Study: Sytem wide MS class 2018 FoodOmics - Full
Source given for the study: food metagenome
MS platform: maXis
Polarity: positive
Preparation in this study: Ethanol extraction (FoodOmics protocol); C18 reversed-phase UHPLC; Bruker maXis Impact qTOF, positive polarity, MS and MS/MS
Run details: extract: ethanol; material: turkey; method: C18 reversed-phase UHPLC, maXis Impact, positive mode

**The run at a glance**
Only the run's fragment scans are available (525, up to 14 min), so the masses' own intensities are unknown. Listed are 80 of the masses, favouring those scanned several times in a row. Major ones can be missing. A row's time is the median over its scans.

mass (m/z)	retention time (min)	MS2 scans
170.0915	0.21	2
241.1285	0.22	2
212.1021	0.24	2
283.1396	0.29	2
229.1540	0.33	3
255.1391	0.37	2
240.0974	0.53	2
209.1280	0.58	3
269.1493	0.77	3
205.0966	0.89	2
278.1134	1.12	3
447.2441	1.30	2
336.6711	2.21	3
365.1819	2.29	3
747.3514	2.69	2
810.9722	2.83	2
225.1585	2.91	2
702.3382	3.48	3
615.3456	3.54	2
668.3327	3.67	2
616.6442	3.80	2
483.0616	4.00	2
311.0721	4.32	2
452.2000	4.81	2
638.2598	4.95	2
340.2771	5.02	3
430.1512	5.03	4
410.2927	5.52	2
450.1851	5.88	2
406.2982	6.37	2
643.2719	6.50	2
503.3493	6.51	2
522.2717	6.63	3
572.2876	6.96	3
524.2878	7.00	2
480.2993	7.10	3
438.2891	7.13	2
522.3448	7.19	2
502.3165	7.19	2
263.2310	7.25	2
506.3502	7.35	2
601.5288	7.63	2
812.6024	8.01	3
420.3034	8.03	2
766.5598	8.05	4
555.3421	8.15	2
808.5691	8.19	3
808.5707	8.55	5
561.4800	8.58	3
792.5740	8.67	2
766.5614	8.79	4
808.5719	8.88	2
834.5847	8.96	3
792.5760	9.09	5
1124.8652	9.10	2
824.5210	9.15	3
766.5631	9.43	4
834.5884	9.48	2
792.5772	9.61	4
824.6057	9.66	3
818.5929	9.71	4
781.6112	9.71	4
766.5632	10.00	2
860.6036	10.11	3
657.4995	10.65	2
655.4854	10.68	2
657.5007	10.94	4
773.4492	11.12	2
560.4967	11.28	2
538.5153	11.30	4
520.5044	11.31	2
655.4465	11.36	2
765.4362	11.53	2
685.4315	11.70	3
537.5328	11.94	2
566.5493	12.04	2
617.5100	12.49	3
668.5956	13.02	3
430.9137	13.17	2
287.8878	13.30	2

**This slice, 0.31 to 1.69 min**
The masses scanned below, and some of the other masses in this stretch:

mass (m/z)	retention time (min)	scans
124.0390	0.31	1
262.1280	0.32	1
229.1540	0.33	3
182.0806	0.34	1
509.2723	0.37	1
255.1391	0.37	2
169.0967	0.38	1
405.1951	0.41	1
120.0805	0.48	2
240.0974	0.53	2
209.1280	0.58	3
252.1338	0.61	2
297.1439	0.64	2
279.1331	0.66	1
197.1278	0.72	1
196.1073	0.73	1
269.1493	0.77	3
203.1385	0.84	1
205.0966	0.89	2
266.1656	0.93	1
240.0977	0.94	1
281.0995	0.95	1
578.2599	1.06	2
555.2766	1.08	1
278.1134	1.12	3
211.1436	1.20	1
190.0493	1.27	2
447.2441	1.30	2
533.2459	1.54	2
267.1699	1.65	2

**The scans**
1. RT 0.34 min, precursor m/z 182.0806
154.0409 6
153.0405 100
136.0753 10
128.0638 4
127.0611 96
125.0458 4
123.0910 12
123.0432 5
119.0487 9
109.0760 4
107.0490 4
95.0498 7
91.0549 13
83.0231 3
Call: Ion formula C9H12NO3+; adduct and structure open.

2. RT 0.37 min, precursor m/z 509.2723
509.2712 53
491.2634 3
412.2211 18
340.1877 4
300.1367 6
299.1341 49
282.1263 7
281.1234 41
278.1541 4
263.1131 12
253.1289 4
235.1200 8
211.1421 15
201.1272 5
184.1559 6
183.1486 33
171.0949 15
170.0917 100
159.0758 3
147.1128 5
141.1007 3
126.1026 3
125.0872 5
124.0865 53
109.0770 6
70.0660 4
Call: Ion C23H37N6O7+, likely [M+H]+ of C23H36N6O7; structure open. Class: Polypeptides.
Fragment ions: 70.0660: C4H8N+; 109.0770: C6H9N2+; 124.0865: C6H10N3+; 147.1128: C6H15N2O2+; 170.0917: C7H12N3O2+; 183.1486: C10H19N2O+; 184.1559: C8H18N5+; 201.1272: C14H17O+; 211.1421: C9H17N5O+•; 278.1541: C19H20NO+; 281.1234: C12H17N4O4+; 299.1341: C12H19N4O5+; 340.1877: C16H26N3O5+ (loss of C7H11N3O2); 509.2712: C23H37N6O7+ (precursor)
Ranked candidates for C23H36N6O7 [M+H]+: CCC(C)C(NC(=O)C1CCCN1)C(=O)NC(CCC(=O)O)C(=O)NC(Cc1cn(C)cn1)C(=O)O (in silico) 0.16; CC(C)CC(NC(=O)C1CCCN1)C(=O)NC(CCC(=O)O)C(=O)NC(Cc1cn(C)cn1)C(=O)O (in silico) 0.05; something else 0.79

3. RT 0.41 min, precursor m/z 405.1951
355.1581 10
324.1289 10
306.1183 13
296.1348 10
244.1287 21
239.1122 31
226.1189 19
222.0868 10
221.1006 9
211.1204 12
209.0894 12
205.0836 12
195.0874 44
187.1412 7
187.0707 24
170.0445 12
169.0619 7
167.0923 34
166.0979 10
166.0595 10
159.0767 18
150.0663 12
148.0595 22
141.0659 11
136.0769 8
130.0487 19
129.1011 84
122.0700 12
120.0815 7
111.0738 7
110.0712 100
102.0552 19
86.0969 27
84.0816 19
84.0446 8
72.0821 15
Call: Low-mass fragments fit 120.0815 C8H10N+, 102.0552 C4H8NO2+, 86.0969 C5H12N+, 84.0816 C5H10N+, 84.0446 C4H6NO+.

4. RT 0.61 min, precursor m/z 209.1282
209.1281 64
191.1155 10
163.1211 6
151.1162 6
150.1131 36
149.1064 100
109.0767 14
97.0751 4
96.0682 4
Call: Ion formula C11H17N2O2+; adduct and structure open.
Fragment ions: 109.0767: C6H9N2+ (loss of C5H8O2); 149.1064: C9H13N2+ (loss of C2H4O2); 209.1281: C11H17N2O2+ (precursor)

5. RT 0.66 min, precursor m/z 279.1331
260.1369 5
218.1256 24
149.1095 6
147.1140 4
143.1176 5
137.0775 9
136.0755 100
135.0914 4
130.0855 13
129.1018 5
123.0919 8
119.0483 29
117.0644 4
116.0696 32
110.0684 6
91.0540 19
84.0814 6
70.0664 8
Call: Ion formula C14H19N2O4+; adduct and structure open. Class: Carboxylic acids and derivatives.
Fragment ions: 84.0814: C5H10N+ (loss of C9H9NO4); 91.0540: C7H7+ (loss of C7H12N2O4); 116.0696: C5H10NO2+ (loss of C9H9NO2); 119.0483: C8H7O+ (loss of C6H12N2O3); 123.0919: C7H11N2+ (loss of C7H8O4); 129.1018: C6H13N2O+ (loss of C8H6O3); 130.0855: C6H12NO2+ (loss of C8H7NO2); 136.0755: C8H10NO+ (loss of C6H9NO3); 143.1176: C7H15N2O+ (loss of C7H4O3)

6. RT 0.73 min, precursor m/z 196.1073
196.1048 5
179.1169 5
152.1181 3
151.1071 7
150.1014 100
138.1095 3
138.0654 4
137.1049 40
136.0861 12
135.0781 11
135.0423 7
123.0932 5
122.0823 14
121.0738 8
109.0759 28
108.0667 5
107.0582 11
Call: Ion formula C9H14N3O2+; adduct and structure open. This scan alone may not settle the call.

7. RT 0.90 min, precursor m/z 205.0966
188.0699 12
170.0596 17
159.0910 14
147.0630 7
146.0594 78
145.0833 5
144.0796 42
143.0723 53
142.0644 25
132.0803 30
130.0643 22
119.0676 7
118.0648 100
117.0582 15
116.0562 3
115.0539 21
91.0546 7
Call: Putatively Tryptophan (C11H12N2O2, [M+H]+): c12ccccc1[nH]cc2CC(N)C(=O)O A positional isomer or stereoisomer could give the same spectrum. Compound class: Organoheterocyclic compounds / Indoles and derivatives.
Fragment ions: 91.0546: C7H7+ (loss of C4H6N2O2); 115.0539: C9H7+ (loss of C2H6N2O2); 117.0582: C8H7N+•; 118.0648: C8H8N+ from *c1c[nH]c2ccccc12; 130.0643: C9H8N+ indolylmethyl (quinolinium); 132.0803: C9H10N+ from *Cc1c[nH]c2ccccc12; 142.0644: C10H8N+ (loss of CH5NO2); 143.0723: C10H9N+•; 146.0594: C9H8NO+ (loss of C2H5NO); 159.0910: C10H11N2+ tryptophan immonium; 170.0596: C11H8NO+ (loss of H2O + NH3); 188.0699: C11H10NO2+ (loss of NH3)

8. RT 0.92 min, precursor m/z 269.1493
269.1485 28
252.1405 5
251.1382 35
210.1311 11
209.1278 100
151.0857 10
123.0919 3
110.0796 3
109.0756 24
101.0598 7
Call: Ion C13H21N2O4+, likely [M+H]+ of C13H20N2O4; structure open.
Fragment ions: 101.0598: C5H9O2+ (loss of C8H12N2O2); 109.0756: C6H9N2+ (loss of C7H12O4); 151.0857: C8H11N2O+ (loss of C5H10O3); 209.1278: C11H17N2O2+ (loss of C2H4O2); 251.1382: C13H19N2O3+ (loss of H2O); 269.1485: C13H21N2O4+ (precursor)

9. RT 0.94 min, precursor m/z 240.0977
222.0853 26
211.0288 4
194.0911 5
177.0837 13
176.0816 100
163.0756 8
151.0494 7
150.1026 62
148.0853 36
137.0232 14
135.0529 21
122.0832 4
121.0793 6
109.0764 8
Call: Ion C10H14N3O4+, likely [M+H]+ of C10H13N3O4; structure open.
Fragment ions: 109.0764: C6H9N2+ (loss of C4H5NO4); 137.0232: C7H5O3+ (loss of C3H9N3O); 150.1026: C8H12N3+ (loss of C2H2O4); 151.0494: C7H7N2O2+ (loss of C3H7NO2); 176.0816: C9H10N3O+ (loss of CH2O2 + H2O); 194.0911: C9H12N3O2+ (loss of CH2O2)

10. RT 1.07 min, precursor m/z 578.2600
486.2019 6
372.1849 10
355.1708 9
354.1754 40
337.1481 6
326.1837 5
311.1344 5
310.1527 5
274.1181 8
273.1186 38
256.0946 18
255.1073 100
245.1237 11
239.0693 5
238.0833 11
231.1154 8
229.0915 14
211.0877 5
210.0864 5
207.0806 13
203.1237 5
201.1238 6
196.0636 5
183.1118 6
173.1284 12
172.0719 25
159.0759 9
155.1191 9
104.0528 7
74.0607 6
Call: Ion C22H40N7O9S+, likely [M+H]+ of C22H39N7O9S; structure open. Class: Carboxylic acids and derivatives.
Fragment ions: 74.0607: C3H8NO+; 104.0528: C4H10NS+; 159.0759: C6H11N2O3+; 172.0719: C6H10N3O3+; 173.1284: C8H17N2O2+; 183.1118: C9H15N2O2+; 196.0636: C6H14NO4S+; 201.1238: C9H17N2O3+; 203.1237: C6H15N6O2+; 210.0864: C9H12N3O3+; 229.0915: C7H17O8+; 245.1237: C9H17N4O4+; 486.2019: C20H32N5O7S+ (loss of C2H8N2O2)

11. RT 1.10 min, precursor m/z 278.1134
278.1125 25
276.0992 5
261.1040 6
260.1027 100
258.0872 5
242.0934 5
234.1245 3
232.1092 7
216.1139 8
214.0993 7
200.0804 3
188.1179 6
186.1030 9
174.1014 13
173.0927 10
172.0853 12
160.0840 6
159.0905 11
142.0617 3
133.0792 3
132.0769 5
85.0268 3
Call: Ion C13H16N3O4+, likely [M+H]+ of C13H15N3O4; structure open.
Fragment ions: 132.0769: C4H10N3O2+ (loss of C9H6O2); 173.0927: C7H13N2O3+ (loss of C6H3NO); 174.1014: C10H12N3+ (loss of C3H4O4); 186.1030: C11H12N3+ (loss of C2H4O4); 188.1179: C11H14N3+ (loss of C2H2O4); 216.1139: C12H14N3O+ (loss of CH2O3); 232.1092: C12H14N3O2+ (loss of CH2O2); 242.0934: C13H12N3O2+ (loss of 2 H2O); 260.1027: C13H14N3O3+ (loss of H2O); 278.1125: C13H16N3O4+ (precursor)

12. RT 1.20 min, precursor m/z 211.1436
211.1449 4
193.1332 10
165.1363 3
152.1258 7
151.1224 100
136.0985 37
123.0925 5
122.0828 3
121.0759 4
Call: Ion C11H19N2O2+, likely [M+H]+ of C11H18N2O2; structure open.
Fragment ions: 123.0925: C7H11N2+ (loss of C4H8O2); 136.0985: C8H12N2+•; 151.1224: C9H15N2+ (loss of C2H4O2); 193.1332: C11H17N2O+ (loss of H2O); 211.1449: C11H19N2O2+ (precursor)

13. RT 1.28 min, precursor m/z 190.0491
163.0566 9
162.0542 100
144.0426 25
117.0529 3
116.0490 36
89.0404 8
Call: Level 2: Kynurenic acid | C10H7NO3 | [M+H]+ | O=C(O)c1cc(=O)c2ccccc2[nH]1. Belongs to Quinolines and derivatives.
Fragment ions: 116.0490: C8H6N+ (loss of C2H2O3); 162.0542: C9H8NO2+ (loss of CO)

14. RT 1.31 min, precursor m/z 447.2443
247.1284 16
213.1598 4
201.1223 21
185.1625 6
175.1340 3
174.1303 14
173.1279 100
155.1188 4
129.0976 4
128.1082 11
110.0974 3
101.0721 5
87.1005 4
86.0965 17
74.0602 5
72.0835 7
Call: Ion C19H35N4O8+, likely [M+H]+ of C19H34N4O8; structure open.
Fragment ions: 74.0602: C3H8NO+; 86.0965: C5H12N+; 155.1188: C8H15N2O+; 173.1279: C8H17N2O2+; 201.1223: C9H17N2O3+; 247.1284: C10H19N2O5+

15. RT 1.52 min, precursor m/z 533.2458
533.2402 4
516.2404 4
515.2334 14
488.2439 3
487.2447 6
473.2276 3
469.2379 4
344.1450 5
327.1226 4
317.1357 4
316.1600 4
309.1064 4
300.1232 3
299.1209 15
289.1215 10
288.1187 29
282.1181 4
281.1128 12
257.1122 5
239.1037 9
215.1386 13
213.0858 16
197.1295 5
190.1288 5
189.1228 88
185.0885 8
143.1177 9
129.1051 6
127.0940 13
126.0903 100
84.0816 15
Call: Ion C22H37N4O11+, likely [M+H]+ of C22H36N4O11; structure open. Class: Carboxylic acids and derivatives.
Fragment ions: 84.0816: C5H10N+; 143.1177: C7H15N2O+; 189.1228: C8H17N2O3+; 197.1295: C10H17N2O2+; 213.0858: C9H13N2O4+; 215.1386: C10H19N2O3+; 239.1037: C11H15N2O4+; 257.1122: C11H17N2O5+; 281.1128: C13H17N2O5+; 288.1187: C11H18N3O6+; 309.1064: C14H17N2O6+; 317.1357: C13H21N2O7+; 327.1226: C19H19O5+; 344.1450: C14H22N3O7+ (loss of C8H15NO4); 515.2334: C22H35N4O10+ (loss of H2O); 533.2402: C22H37N4O11+ (precursor)
Ranked candidates for C22H36N4O11 [M+H]+: CC(=O)NCCCCC(NC(=O)CC(O)(CC(=O)NC(CCCCNC(C)=O)C(=O)O)C(=O)O)C(=O)O (in silico) 0.18; something else 0.82

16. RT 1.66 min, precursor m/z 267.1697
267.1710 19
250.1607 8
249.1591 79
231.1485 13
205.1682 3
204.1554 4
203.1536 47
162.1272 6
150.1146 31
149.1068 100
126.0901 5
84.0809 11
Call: Ion C14H23N2O3+; neutral C14H22N2O3, RDBE 5; structure open.
Fragment ions: 84.0809: C5H10N+ (loss of C9H13NO3); 149.1068: C9H13N2+ (loss of C5H10O3); 150.1146: C9H14N2+•; 162.1272: C11H16N+ (loss of C3H7NO3); 203.1536: C13H19N2+ (loss of CH2O2 + H2O); 231.1485: C14H19N2O+ (loss of 2 H2O); 249.1591: C14H21N2O2+ (loss of H2O); 267.1710: C14H23N2O3+ (precursor)

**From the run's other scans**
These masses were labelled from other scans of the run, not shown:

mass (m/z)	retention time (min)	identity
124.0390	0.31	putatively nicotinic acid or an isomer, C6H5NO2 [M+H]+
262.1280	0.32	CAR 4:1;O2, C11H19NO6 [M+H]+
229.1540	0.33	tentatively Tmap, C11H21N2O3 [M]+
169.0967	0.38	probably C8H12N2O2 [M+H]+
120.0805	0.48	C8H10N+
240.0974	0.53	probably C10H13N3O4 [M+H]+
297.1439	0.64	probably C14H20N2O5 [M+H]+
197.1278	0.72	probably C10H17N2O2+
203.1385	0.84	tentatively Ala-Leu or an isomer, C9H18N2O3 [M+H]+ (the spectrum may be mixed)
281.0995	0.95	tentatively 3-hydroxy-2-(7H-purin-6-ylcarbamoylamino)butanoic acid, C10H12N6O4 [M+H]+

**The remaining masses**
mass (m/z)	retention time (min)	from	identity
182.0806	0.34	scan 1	probably C9H12NO3+
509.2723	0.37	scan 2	probably C23H36N6O7 [M+H]+
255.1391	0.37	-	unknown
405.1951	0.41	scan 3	unknown
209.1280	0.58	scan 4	C11H17N2O2+
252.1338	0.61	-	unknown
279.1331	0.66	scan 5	C14H19N2O4+
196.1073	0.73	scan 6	probably C9H14N3O2+
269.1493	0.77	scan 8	probably C13H20N2O4 [M+H]+
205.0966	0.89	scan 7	putatively Tryptophan, C11H12N2O2 [M+H]+
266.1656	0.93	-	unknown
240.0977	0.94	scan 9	probably C10H13N3O4 [M+H]+
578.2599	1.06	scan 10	probably C22H39N7O9S [M+H]+
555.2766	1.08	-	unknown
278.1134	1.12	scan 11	probably C13H15N3O4 [M+H]+
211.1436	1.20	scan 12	probably C11H18N2O2 [M+H]+
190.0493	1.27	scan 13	putatively Kynurenic acid, C10H7NO3 [M+H]+
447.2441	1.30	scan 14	probably C19H34N4O8 [M+H]+
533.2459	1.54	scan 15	probably C22H36N4O11 [M+H]+
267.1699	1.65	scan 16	C14H23N2O3+